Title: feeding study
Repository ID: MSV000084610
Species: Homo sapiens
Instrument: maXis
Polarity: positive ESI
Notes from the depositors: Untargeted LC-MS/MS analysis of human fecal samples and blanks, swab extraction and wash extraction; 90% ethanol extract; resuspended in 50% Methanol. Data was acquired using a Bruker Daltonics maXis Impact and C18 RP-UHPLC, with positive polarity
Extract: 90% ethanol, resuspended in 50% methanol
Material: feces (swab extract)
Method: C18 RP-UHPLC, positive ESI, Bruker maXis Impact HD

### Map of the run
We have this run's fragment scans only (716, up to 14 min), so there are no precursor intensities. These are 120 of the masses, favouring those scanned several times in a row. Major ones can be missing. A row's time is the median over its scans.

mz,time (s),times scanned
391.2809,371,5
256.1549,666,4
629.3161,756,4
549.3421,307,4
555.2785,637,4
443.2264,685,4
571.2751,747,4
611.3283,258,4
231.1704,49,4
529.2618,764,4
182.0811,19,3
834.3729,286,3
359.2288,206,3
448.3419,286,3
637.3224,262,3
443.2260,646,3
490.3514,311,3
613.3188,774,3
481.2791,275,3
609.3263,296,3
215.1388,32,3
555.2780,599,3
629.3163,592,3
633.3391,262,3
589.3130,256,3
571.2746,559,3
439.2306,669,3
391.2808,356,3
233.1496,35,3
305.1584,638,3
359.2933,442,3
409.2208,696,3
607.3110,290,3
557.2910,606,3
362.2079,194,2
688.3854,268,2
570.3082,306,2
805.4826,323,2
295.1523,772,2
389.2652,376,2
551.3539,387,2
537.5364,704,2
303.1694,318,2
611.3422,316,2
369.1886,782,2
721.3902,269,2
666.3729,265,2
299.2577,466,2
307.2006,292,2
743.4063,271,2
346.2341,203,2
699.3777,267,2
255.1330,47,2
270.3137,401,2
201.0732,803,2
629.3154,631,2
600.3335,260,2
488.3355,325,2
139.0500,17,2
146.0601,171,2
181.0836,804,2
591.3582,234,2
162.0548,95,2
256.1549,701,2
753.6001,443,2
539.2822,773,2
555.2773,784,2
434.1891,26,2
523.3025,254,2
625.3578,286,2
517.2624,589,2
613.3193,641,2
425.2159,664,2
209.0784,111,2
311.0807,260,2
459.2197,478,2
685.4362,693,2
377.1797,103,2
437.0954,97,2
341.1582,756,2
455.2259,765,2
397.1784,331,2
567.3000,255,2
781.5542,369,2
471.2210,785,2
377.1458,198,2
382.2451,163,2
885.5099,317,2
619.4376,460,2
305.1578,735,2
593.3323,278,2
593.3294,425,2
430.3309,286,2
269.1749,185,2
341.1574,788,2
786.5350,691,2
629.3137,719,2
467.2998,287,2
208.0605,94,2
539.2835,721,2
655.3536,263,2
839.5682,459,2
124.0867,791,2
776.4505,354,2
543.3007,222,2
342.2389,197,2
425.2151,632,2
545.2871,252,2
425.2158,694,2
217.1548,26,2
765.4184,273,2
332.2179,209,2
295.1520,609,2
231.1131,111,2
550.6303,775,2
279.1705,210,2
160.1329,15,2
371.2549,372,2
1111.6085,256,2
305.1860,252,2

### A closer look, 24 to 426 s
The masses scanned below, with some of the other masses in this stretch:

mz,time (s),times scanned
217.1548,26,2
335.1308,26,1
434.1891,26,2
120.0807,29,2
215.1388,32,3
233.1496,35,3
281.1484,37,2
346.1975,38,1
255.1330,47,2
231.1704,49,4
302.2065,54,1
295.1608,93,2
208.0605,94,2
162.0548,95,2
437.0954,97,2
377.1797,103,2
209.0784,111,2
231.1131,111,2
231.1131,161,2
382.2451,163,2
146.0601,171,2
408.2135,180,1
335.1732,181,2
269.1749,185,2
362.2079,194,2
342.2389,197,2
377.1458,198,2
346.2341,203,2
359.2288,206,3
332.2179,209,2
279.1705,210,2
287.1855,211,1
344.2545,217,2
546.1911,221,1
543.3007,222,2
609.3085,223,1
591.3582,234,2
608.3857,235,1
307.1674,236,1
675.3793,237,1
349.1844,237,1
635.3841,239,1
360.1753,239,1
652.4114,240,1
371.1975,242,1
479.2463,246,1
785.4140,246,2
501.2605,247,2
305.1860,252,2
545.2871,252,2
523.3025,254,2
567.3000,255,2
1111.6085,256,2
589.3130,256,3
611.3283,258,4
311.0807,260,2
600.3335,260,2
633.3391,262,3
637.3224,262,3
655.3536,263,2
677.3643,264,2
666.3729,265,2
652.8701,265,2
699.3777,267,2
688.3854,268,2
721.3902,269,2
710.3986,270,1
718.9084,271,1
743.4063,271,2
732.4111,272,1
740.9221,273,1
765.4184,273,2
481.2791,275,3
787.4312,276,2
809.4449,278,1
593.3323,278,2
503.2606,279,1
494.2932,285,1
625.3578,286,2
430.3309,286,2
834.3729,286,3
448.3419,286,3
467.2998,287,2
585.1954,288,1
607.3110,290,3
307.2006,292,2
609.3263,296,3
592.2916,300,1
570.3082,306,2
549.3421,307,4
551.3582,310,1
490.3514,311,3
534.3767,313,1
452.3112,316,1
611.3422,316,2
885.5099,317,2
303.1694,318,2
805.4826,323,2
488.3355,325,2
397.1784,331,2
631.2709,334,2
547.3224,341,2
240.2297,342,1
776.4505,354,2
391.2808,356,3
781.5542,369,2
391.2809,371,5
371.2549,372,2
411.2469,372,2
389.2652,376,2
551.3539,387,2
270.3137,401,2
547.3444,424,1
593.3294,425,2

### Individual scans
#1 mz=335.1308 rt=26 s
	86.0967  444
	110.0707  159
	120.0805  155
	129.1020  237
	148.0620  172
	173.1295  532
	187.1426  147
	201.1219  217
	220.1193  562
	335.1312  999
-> Low-mass fragments fit 86.0967 C5H12N+. Commonly read as 86.0967 (leucine or isoleucine immonium), though other structures fit. No formula scored well. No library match.

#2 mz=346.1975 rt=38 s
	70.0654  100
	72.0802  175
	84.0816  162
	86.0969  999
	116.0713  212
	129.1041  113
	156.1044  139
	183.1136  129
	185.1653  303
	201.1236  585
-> Low-mass fragments fit 116.0713 C5H10NO2+, 86.0969 C5H12N+, 84.0816 C5H10N+, 72.0802 C4H10N+, 70.0654 C4H8N+. Commonly read as 86.0969 (leucine or isoleucine immonium), 84.0816 (lysine or pipecolate immonium), though other structures fit. Tentative formulas, best first: C15H28N3O6+, score 0.19. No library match.

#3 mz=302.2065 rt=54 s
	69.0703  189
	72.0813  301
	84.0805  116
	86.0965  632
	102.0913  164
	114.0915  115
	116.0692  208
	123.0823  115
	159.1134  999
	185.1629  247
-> Likely formula C14H27N3O4 ([M+H]+, ion C14H28N3O4+).
Fragment ions: m/z 69.0703 C5H9+ | m/z 72.0813 C4H10N+ | m/z 84.0805 C5H10N+ | m/z 86.0965 C5H12N+ | m/z 102.0913 C5H12NO+ | m/z 114.0915 C6H12NO+ | m/z 116.0692 C5H10NO2+ | m/z 159.1134 C7H15N2O2+ | m/z 185.1629 C10H21N2O+
Candidates for C14H27N3O4 [M+H]+, with the chance of each: Val-Ile-Ala, CCC(C)C(NC(=O)C(N)C(C)C)C(=O)NC(C)C(=O)O 0.10 | Leu-Val-Ala, CC(C)CC(N)C(=O)NC(C(=O)NC(C)C(=O)O)C(C)C 0.10 | Ile-Val-Ala, CCC(C)C(N)C(=O)NC(C(=O)NC(C)C(=O)O)C(C)C 0.09 | Leu-Ala-Val, CC(C)CC(N)C(=O)NC(C)C(=O)NC(C(=O)O)C(C)C 0.08 | Ile-Ala-Val, CCC(C)C(N)C(=O)NC(C)C(=O)NC(C(=O)O)C(C)C 0.04 | not listed 0.59

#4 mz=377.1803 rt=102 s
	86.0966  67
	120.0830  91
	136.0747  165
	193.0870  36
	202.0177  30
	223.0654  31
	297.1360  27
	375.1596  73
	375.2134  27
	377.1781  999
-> Low-mass fragments fit 86.0966 C5H12N+. Commonly read as 86.0966 (leucine or isoleucine immonium), though other structures fit. No formula scored well. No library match.

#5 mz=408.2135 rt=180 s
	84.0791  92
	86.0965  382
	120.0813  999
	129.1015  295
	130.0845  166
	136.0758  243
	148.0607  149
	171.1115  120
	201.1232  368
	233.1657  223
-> Likely formula C20H29N3O6 ([M+H]+, ion C20H30N3O6+).
Fragment ions: m/z 84.0791 C5H10N+ | m/z 86.0965 C5H12N+ | m/z 120.0813 C8H10N+ | m/z 129.1015 C6H13N2O+ | m/z 130.0845 C6H12NO2+ | m/z 136.0758 C8H10NO+ | m/z 148.0607 C5H10NO4+ | m/z 171.1115 C8H15N2O2+ | m/z 201.1232 C9H17N2O3+ | m/z 233.1657 C14H21N2O+
Candidates for C20H29N3O6 [M+H]+, with the chance of each: Phe-Leu-Glu, CC(C)CC(NC(=O)C(N)Cc1ccccc1)C(=O)NC(CCC(=O)O)C(=O)O 0.15 | Leu-Phe-Glu, CC(C)CC(N)C(=O)NC(Cc1ccccc1)C(=O)NC(CCC(=O)O)C(=O)O 0.11 | Phe-Ile-Glu, CCC(C)C(NC(=O)C(N)Cc1ccccc1)C(=O)NC(CCC(=O)O)C(=O)O 0.05 | COC(=O)C(CC(=O)O)NC(=O)C(Cc1ccccc1)NC(=O)C(N)CC(C)C (in silico) 0.03 | not listed 0.66

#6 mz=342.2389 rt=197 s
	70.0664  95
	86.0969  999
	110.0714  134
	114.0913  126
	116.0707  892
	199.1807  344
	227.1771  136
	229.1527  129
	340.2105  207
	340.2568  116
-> [M+H]+ of C17H31N3O4; a weak lead is Ile-Ile-Pro, CCC(C)C(N)C(=O)NC(C(=O)N1CCCC1C(=O)O)C(C)CC or something close to it.
Fragment ions: m/z 70.0664 C4H8N+ | m/z 86.0969 C5H12N+ | m/z 110.0714 C5H8N3+ | m/z 114.0913 C6H12NO+ | m/z 116.0707 C5H10NO2+ | m/z 199.1807 C11H23N2O+ | m/z 227.1771 C12H23N2O2+ | m/z 229.1527 C11H21N2O3+
Candidates for C17H31N3O4 [M+H]+, with the chance of each: Ile-Ile-Pro, CCC(C)C(N)C(=O)NC(C(=O)N1CCCC1C(=O)O)C(C)CC 0.24 | Ile-Leu-Pro, CCC(C)C(N)C(=O)NC(CC(C)C)C(=O)N1CCCC1C(=O)O 0.08 | Leu-Ile-Pro, CCC(C)C(NC(=O)C(N)CC(C)C)C(=O)N1CCCC1C(=O)O 0.05 | Leu-Leu-Pro, CC(C)CC(N)C(=O)NC(CC(C)C)C(=O)N1CCCC1C(=O)O 0.05 | not listed 0.58

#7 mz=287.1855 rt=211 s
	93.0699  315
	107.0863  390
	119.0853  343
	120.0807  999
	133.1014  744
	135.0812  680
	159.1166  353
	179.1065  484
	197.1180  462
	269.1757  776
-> Precursor loses H2O to 269.1757. Tentative formulas, best first: C16H23N4O+, score 0.90. Top candidate: [M+H]+ of C16H22N4O. Under C16H23N4O+: fragments: 269.1757 C16H21N4+, 159.1166 C12H15+, 135.0812 C9H11O+, 133.1014 C10H13+, 120.0807 C8H10N+, 119.0853 C9H11+, 107.0863 C8H11+, 93.0699 C7H9+. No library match.

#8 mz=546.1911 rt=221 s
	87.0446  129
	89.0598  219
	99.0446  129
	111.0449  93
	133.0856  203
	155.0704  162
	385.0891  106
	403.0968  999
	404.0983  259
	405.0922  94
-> Low-mass fragments fit 89.0598 C4H9O2+, 87.0446 C4H7O2+. Commonly read as 89.0598 (polyethylene glycol unit), though other structures fit. Tentative formulas, best first: C26H32N3O8S+, score 0.09. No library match.

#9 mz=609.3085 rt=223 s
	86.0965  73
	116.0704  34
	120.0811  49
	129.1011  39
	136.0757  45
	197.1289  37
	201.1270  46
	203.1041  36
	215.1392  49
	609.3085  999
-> Low-mass fragments fit 120.0811 C8H10N+, 116.0704 C5H10NO2+, 86.0965 C5H12N+. Commonly read as 120.0811 (phenylalanine immonium), 86.0965 (leucine or isoleucine immonium), though other structures fit. Tentative formulas, best first: C36H41N4O5+, score 0.08. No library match.

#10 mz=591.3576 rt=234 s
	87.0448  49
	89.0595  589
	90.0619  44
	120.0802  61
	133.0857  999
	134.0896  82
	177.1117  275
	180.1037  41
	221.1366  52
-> [M+H]+ of C26H54O14. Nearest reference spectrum HO-PEG13-OH, OCCOCCOCCOCCOCCOCCOCCOCCOCCOCCOCCOCCOCCO; the fit is partial, so an isomer is as likely.
Fragment ions: m/z 87.0448 C4H7O2+ | m/z 89.0595 C4H9O2+ | m/z 133.0857 C6H13O3+ | m/z 177.1117 C8H17O4+ | m/z 221.1366 C10H21O5+

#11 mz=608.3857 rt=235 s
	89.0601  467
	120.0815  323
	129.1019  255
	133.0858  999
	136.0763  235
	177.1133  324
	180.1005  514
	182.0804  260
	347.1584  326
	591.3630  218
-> Elutes with scan 10, and together they fit one molecule, C26H54O14, as [M+H]+ there and [M+NH4]+ here. So this ion is probably C26H58NO14+.
Fragment ions: m/z 89.0601 C4H9O2+ | m/z 133.0858 C6H13O3+ | m/z 177.1133 C8H17O4+ | m/z 180.1005 C10H14NO2+ | m/z 182.0804 C9H12NO3+ | m/z 347.1584 C12H27O11+ | m/z 591.3630 C26H55O14+ loss of NH3

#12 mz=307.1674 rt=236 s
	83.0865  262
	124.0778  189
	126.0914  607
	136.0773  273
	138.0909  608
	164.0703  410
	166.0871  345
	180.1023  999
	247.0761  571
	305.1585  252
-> Best ion formula, uncertain: C16H23N2O4+. A better scan would help confirm this.
Fragment ions: m/z 83.0865 C6H11+ | m/z 126.0914 C7H12NO+ | m/z 136.0773 C8H10NO+ | m/z 138.0909 C8H12NO+ | m/z 164.0703 C9H10NO2+ | m/z 166.0871 C9H12NO2+ | m/z 180.1023 C10H14NO2+

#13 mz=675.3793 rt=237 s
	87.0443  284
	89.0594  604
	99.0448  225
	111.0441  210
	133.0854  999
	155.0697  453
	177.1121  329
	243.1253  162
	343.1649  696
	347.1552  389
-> Low-mass fragments fit 89.0594 C4H9O2+, 87.0443 C4H7O2+. Commonly read as 89.0594 (polyethylene glycol unit), though other structures fit. No formula scored well. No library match.

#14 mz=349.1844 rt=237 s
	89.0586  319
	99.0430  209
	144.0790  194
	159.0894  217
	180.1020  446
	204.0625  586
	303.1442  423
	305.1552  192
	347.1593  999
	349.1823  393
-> Precursor loses C2H6O to 303.1442. Low-mass fragments fit 89.0586 C4H9O2+. Commonly read as 89.0586 (polyethylene glycol unit), though other structures fit. No formula scored well. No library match.

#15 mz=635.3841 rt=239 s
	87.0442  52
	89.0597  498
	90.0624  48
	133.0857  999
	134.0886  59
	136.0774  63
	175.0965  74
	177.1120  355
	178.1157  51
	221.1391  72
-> [M+H]+ of C28H58O15; best candidate, uncertain: HO-PEG14-OH, OCCOCCOCCOCCOCCOCCOCCOCCOCCOCCOCCOCCOCCOCCO. Likely class: Organooxygen compounds.
Fragment ions: m/z 87.0442 C4H7O2+ | m/z 89.0597 C4H9O2+ | m/z 133.0857 C6H13O3+ | m/z 175.0965 C8H15O4+ | m/z 177.1120 C8H17O4+ | m/z 221.1391 C10H21O5+
Candidates for C28H58O15 [M+H]+, with the chance of each: HO-PEG14-OH, OCCOCCOCCOCCOCCOCCOCCOCCOCCOCCOCCOCCOCCOCCO 0.64 | not listed 0.36

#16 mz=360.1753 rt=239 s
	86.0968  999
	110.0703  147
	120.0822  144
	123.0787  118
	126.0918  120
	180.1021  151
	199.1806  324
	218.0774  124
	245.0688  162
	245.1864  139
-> Low-mass fragments fit 86.0968 C5H12N+. Commonly read as 86.0968 (leucine or isoleucine immonium), though other structures fit. Tentative formulas, best first: C15H26N3O7+, score 0.08. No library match.

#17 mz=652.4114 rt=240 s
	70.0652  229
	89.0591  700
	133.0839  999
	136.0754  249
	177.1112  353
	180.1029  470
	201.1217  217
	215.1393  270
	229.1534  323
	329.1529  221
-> Comes out with scan 15, and together they fit one molecule, C28H58O15, as [M+H]+ there and [M+NH4]+ here. That would make the ion C28H62NO15+.
Fragment ions: m/z 89.0591 C4H9O2+ | m/z 177.1112 C8H17O4+ | m/z 180.1029 C10H14NO2+ | m/z 329.1529 C23H21O2+

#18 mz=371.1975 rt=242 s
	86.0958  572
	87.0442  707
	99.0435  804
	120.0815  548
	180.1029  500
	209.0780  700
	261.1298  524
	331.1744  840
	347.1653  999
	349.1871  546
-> Low-mass fragments fit 87.0442 C4H7O2+, 86.0958 C5H12N+. Commonly read as 86.0958 (leucine or isoleucine immonium), though other structures fit. No formula scored well. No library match.

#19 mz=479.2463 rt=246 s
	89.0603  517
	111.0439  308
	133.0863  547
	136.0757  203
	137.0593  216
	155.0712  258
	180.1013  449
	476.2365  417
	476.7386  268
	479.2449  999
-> Low-mass fragments fit 89.0603 C4H9O2+. Commonly read as 89.0603 (polyethylene glycol unit), though other structures fit. No formula scored well. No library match.

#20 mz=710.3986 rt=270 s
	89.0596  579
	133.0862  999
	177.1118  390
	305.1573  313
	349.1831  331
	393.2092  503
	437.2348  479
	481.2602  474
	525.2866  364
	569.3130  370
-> Low-mass fragments fit 89.0596 C4H9O2+. Commonly read as 89.0596 (polyethylene glycol unit), though other structures fit. No formula scored well. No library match.

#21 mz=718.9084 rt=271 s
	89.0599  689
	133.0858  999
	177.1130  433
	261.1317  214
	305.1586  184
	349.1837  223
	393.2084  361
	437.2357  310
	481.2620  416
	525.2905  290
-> Low-mass fragments fit 89.0599 C4H9O2+. Commonly read as 89.0599 (polyethylene glycol unit), though other structures fit. No formula scored well. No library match.

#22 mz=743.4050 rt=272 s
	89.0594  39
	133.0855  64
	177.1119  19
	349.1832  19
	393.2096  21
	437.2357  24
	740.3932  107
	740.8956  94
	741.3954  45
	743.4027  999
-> Low-mass fragments fit 89.0594 C4H9O2+. Commonly read as 89.0594 (polyethylene glycol unit), though other structures fit. No formula scored well. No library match.

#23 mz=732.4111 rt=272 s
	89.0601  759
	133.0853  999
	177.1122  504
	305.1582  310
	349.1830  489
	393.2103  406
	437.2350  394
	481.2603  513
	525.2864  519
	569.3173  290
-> Low-mass fragments fit 89.0601 C4H9O2+. Commonly read as 89.0601 (polyethylene glycol unit), though other structures fit. Tentative formulas, best first: C43H58NO9+, score 0.10. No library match.

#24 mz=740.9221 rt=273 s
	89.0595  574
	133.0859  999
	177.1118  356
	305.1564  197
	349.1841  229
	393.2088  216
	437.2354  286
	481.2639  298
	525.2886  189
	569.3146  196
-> Low-mass fragments fit 89.0595 C4H9O2+. Commonly read as 89.0595 (polyethylene glycol unit), though other structures fit. No formula scored well. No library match.

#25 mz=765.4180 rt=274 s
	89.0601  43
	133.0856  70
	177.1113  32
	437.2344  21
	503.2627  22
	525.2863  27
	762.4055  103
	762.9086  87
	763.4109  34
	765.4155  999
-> Low-mass fragments fit 89.0601 C4H9O2+. Commonly read as 89.0601 (polyethylene glycol unit), though other structures fit. No formula scored well. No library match.

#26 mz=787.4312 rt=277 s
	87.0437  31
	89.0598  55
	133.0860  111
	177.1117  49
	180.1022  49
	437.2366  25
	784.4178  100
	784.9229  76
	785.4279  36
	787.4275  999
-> Low-mass fragments fit 89.0598 C4H9O2+, 87.0437 C4H7O2+. Commonly read as 89.0598 (polyethylene glycol unit), though other structures fit. No formula scored well. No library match.

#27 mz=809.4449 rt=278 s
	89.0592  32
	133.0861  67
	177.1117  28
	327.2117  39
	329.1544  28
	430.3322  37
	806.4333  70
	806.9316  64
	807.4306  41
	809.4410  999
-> Low-mass fragments fit 89.0592 C4H9O2+. Commonly read as 89.0592 (polyethylene glycol unit), though other structures fit. No formula scored well. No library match.

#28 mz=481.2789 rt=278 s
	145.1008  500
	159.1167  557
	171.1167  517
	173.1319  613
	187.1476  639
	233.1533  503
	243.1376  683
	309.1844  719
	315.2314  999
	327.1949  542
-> Best ion formula, uncertain: C26H41O8+.
Fragment ions: m/z 145.1008 C11H13+ | m/z 159.1167 C12H15+ | m/z 171.1167 C13H15+ | m/z 173.1319 C13H17+ | m/z 187.1476 C14H19+ | m/z 233.1533 C15H21O2+ | m/z 243.1376 C16H19O2+ | m/z 315.2314 C21H31O2+

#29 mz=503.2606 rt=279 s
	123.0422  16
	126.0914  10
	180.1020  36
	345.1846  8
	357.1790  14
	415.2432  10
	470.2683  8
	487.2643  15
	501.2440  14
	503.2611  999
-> Best ion formula, uncertain: C26H40NaO8+. Another ion of the same compound would help confirm this.

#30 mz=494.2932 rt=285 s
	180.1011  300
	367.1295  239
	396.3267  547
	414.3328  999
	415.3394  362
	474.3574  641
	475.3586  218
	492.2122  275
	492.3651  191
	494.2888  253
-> Likely formula C27H43NO5S ([M+H]+, ion C27H44NO5S+). A better scan would help confirm this.
Fragment ions: m/z 180.1011 C10H14NO2+ | m/z 396.3267 C27H42NO+ loss of H2O4S | m/z 414.3328 C27H44NO2+ loss of SO3 | m/z 494.2888 C27H44NO5S+ precursor

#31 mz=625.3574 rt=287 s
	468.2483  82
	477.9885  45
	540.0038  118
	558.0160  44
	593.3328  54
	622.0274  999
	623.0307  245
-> Best ion formula, uncertain: C34H49N4O7+. A better scan would help confirm this. Much of the strong signal is not assigned to this ion.

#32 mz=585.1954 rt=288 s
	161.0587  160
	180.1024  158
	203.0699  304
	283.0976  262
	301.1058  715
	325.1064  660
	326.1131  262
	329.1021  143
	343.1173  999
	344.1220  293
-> Best ion formula, uncertain: C30H33O12+.
Fragment ions: m/z 161.0587 C10H9O2+ | m/z 203.0699 C12H11O3+ | m/z 283.0976 C17H15O4+ | m/z 301.1058 C17H17O5+ | m/z 325.1064 C19H17O5+ | m/z 329.1021 C18H17O6+ | m/z 343.1173 C19H19O6+

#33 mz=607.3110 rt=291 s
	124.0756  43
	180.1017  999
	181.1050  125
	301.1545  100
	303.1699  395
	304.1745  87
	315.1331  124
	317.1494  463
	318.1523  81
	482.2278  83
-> Likely formula C33H42N4O7 ([M+H]+, ion C33H43N4O7+). Likely class: Tetrapyrroles and derivatives.
Fragment ions: m/z 124.0756 C7H10NO+ | m/z 180.1017 C10H14NO2+ | m/z 301.1545 C17H21N2O3+ | m/z 303.1699 C17H23N2O3+ | m/z 317.1494 C17H21N2O4+

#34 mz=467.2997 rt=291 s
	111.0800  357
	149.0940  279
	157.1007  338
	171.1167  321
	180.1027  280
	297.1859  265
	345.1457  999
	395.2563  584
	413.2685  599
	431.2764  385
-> Best ion formula, uncertain: C26H43O7+.
Fragment ions: m/z 111.0800 C7H11O+ | m/z 157.1007 C12H13+ | m/z 171.1167 C13H15+ | m/z 395.2563 C26H35O3+ | m/z 413.2685 C26H37O4+ loss of 3 H2O | m/z 431.2764 C26H39O5+ loss of 2 H2O

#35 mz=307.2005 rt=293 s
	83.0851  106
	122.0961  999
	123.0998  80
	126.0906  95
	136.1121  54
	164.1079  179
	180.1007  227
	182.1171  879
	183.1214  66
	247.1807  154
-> Best ion formula, uncertain: C17H27N2O3+.
Fragment ions: m/z 83.0851 C6H11+ | m/z 122.0961 C8H12N+ | m/z 126.0906 C7H12NO+ | m/z 136.1121 C9H14N+ | m/z 164.1079 C10H14NO+ | m/z 180.1007 C10H14NO2+ | m/z 182.1171 C10H16NO2+ | m/z 247.1807 C15H23N2O+ loss of C2H4O2

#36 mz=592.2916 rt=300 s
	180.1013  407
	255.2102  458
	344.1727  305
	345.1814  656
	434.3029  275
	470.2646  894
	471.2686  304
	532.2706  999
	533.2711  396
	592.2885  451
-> Likely formula C29H47NO8S ([M+Na]+, ion C29H47NNaO8S+). Another ion of the same compound would help confirm this.
Fragment ions: m/z 532.2706 C27H43NNaO6S+ loss of C2H4O2 | m/z 592.2885 C29H47NNaO8S+ precursor

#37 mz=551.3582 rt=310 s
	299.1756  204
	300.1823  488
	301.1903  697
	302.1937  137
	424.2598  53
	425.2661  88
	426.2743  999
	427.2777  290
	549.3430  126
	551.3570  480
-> Best ion formula, uncertain: C32H47N4O4+.
Fragment ions: m/z 299.1756 C18H23N2O2+ | m/z 301.1903 C18H25N2O2+ | m/z 425.2661 C27H37O4+ | m/z 551.3570 C32H47N4O4+ precursor

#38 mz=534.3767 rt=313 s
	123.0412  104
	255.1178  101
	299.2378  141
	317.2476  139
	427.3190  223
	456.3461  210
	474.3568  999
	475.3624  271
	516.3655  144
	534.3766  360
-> Best ion formula, uncertain: C31H52NO6+.
Fragment ions: m/z 255.1178 C20H15+ | m/z 299.2378 C21H31O+ | m/z 317.2476 C21H33O2+ | m/z 427.3190 C28H43O3+ | m/z 456.3461 C29H46NO3+ loss of C2H6O3 | m/z 474.3568 C29H48NO4+ loss of C2H4O2 | m/z 516.3655 C31H50NO5+ loss of H2O | m/z 534.3766 C31H52NO6+ precursor

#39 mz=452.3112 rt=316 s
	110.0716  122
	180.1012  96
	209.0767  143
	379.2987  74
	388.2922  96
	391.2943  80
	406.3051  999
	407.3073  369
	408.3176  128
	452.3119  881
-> Likely formula C24H41N3O5 ([M+H]+, ion C24H42N3O5+).
Fragment ions: m/z 110.0716 C5H8N3+ | m/z 180.1012 C10H14NO2+ | m/z 379.2987 C22H39N2O3+ loss of C2H3NO2 | m/z 391.2943 C23H39N2O3+ loss of CH3NO2 | m/z 406.3051 C23H40N3O3+ loss of CH2O2 | m/z 408.3176 C23H42N3O3+ loss of CO2 | m/z 452.3119 C24H42N3O5+ precursor
Candidates for C24H41N3O5 [M+H]+, with the chance of each: O=C(O)CCCCCCCCCCCCCCCCC(=O)NC(Cc1cnc[nH]1)C(=O)O (in silico) 0.17 | not listed 0.83

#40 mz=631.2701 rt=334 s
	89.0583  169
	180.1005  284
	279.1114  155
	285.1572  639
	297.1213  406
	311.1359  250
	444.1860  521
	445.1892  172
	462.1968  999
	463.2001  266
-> Low-mass fragments fit 89.0583 C4H9O2+. Commonly read as 89.0583 (polyethylene glycol unit), though other structures fit. No formula scored well. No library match.

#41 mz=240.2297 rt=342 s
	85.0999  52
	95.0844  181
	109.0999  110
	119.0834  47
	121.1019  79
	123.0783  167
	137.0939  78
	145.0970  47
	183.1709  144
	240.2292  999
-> Composition C15H30NO+; not identified further. Possibly formed in the source.

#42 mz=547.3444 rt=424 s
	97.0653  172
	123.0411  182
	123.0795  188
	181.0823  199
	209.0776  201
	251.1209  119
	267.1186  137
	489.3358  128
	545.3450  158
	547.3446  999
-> Tentative formulas, best first: C27H51N2O7S+, score 0.08. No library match.

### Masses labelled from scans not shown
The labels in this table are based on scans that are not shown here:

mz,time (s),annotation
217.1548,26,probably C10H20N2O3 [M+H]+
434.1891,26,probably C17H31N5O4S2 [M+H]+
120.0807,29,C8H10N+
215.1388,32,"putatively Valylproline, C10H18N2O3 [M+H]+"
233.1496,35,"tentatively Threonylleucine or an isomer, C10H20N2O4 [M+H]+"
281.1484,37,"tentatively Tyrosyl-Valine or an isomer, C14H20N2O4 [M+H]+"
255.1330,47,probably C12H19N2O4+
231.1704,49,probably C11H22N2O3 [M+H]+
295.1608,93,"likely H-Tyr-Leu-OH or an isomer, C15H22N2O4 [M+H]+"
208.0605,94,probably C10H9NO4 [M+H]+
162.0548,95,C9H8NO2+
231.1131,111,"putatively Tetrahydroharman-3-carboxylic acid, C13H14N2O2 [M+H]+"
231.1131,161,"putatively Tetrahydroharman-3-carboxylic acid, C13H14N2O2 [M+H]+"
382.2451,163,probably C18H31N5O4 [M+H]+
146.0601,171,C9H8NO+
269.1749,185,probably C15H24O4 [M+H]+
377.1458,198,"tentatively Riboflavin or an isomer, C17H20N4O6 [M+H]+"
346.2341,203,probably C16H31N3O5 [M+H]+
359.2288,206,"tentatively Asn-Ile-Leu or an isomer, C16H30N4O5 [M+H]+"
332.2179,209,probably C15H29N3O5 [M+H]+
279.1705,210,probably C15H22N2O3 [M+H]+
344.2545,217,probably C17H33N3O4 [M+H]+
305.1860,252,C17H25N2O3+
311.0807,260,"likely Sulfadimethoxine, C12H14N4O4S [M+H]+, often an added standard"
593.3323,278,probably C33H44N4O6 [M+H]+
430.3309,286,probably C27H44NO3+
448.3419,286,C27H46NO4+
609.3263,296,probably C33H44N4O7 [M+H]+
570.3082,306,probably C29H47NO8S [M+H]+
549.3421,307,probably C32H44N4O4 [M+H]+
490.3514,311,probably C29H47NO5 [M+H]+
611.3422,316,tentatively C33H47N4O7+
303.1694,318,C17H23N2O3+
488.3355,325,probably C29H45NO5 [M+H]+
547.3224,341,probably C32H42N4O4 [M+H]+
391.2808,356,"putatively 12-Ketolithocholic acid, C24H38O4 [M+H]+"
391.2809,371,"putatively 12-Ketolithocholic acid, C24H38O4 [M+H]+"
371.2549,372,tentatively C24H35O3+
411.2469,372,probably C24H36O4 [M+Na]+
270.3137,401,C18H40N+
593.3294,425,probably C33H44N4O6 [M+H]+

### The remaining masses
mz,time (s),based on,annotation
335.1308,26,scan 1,unlabelled
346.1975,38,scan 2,unlabelled
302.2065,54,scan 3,probably C14H27N3O4 [M+H]+
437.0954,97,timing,probably [2M+Na]+ of the molecule that gives 208.0605 (C10H9NO4)
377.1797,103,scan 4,unlabelled
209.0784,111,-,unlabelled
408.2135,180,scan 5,probably C20H29N3O6 [M+H]+
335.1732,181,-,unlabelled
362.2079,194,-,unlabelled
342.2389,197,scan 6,"tentatively Ile-Ile-Pro or an isomer, C17H31N3O4 [M+H]+"
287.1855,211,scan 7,unlabelled
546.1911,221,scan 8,unlabelled
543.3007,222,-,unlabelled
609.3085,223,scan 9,unlabelled
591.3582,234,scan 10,"tentatively HO-PEG13-OH or an isomer, C26H54O14 [M+H]+, usually a lab contaminant"
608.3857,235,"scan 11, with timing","probably [M+NH4]+ of the molecule that gives 591.3582 (tentatively HO-PEG13-OH or an isomer), usually a lab contaminant"
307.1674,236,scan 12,tentatively C16H23N2O4+
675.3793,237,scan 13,unlabelled
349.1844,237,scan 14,unlabelled
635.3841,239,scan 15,"tentatively HO-PEG14-OH, C28H58O15 [M+H]+, usually a lab contaminant"
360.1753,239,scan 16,unlabelled
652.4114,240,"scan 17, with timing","probably [M+NH4]+ of the molecule that gives 635.3841 (tentatively HO-PEG14-OH), usually a lab contaminant"
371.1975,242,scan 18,unlabelled
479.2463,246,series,"likely a PEG-type polymer or detergent, in a series 44.026 Da apart in neutral mass"
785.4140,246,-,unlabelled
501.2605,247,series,"likely a PEG-type polymer or detergent, in a series 44.026 Da apart in neutral mass"
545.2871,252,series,"likely a PEG-type polymer or detergent, in a series 44.026 Da apart in neutral mass"
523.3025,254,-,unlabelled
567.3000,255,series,"likely a PEG-type polymer or detergent, in a series 44.026 Da apart in neutral mass"
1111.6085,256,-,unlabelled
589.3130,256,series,"likely a PEG-type polymer or detergent, in a series 44.026 Da apart in neutral mass"
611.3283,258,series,"likely a PEG-type polymer or detergent, in a series 44.026 Da apart in neutral mass"
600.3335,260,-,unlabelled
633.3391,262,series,"likely a PEG-type polymer or detergent, in a series 44.026 Da apart in neutral mass"
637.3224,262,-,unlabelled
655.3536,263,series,"likely a PEG-type polymer or detergent, in a series 44.026 Da apart in neutral mass"
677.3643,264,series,"likely a PEG-type polymer or detergent, in a series 44.026 Da apart in neutral mass"
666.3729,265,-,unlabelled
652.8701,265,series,"likely a PEG-type polymer or detergent, in a series 44.026 Da apart in neutral mass"
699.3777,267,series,"likely a PEG-type polymer or detergent, in a series 44.026 Da apart in neutral mass"
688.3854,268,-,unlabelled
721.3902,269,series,"likely a PEG-type polymer or detergent, in a series 44.026 Da apart in neutral mass"
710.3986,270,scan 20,unlabelled
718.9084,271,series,"likely a PEG-type polymer or detergent, in a series 44.026 Da apart in neutral mass"
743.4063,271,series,"likely a PEG-type polymer or detergent, in a series 44.026 Da apart in neutral mass"
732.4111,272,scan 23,unlabelled
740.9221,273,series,"likely a PEG-type polymer or detergent, in a series 44.026 Da apart in neutral mass"
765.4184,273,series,"likely a PEG-type polymer or detergent, in a series 44.026 Da apart in neutral mass"
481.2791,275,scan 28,tentatively C26H41O8+
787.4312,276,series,"likely a PEG-type polymer or detergent, in a series 44.026 Da apart in neutral mass"
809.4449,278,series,"likely a PEG-type polymer or detergent, in a series 44.026 Da apart in neutral mass"
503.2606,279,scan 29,tentatively C26H40NaO8+
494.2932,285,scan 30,probably C27H43NO5S [M+H]+
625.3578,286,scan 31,tentatively C34H49N4O7+ (the spectrum may be mixed)
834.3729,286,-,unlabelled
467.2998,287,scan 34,tentatively C26H43O7+
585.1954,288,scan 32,tentatively C30H33O12+
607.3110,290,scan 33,probably C33H42N4O7 [M+H]+
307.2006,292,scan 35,tentatively C17H27N2O3+
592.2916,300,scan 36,probably C29H47NO8S [M+Na]+
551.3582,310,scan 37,tentatively C32H47N4O4+
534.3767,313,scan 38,tentatively C31H52NO6+
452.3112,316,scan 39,probably C24H41N3O5 [M+H]+
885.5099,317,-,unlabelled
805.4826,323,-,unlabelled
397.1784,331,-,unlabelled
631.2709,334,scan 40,unlabelled
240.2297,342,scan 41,probably C15H30NO+
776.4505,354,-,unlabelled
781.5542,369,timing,probably [2M+H]+ of the molecule that gives 391.2809 (putatively 12-Ketolithocholic acid)
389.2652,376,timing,probably [M+H]+ of the molecule that gives 411.2469 (C24H36O4)
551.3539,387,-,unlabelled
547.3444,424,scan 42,unlabelled

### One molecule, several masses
- At 94 s, 2 masses probably come from one molecule, C10H9NO4: 208.0605 [M+H]+ and 437.0954 [2M+Na]+.
- At 234 s, 2 masses probably come from one molecule, tentatively HO-PEG13-OH or an isomer (C26H54O14), usually a lab contaminant: 591.3582 [M+H]+ and 608.3857 [M+NH4]+.
- At 239 s, 2 masses probably come from one molecule, tentatively HO-PEG14-OH (C28H58O15), usually a lab contaminant: 635.3841 [M+H]+ and 652.4114 [M+NH4]+.
- At 371 s, 2 masses probably come from one molecule, putatively 12-Ketolithocholic acid (C24H38O4): 391.2809 [M+H]+ and 781.5542 [2M+H]+.
- At 372 s, 2 masses probably come from one molecule, C24H36O4: 411.2469 [M+Na]+ and 389.2652 [M+H]+.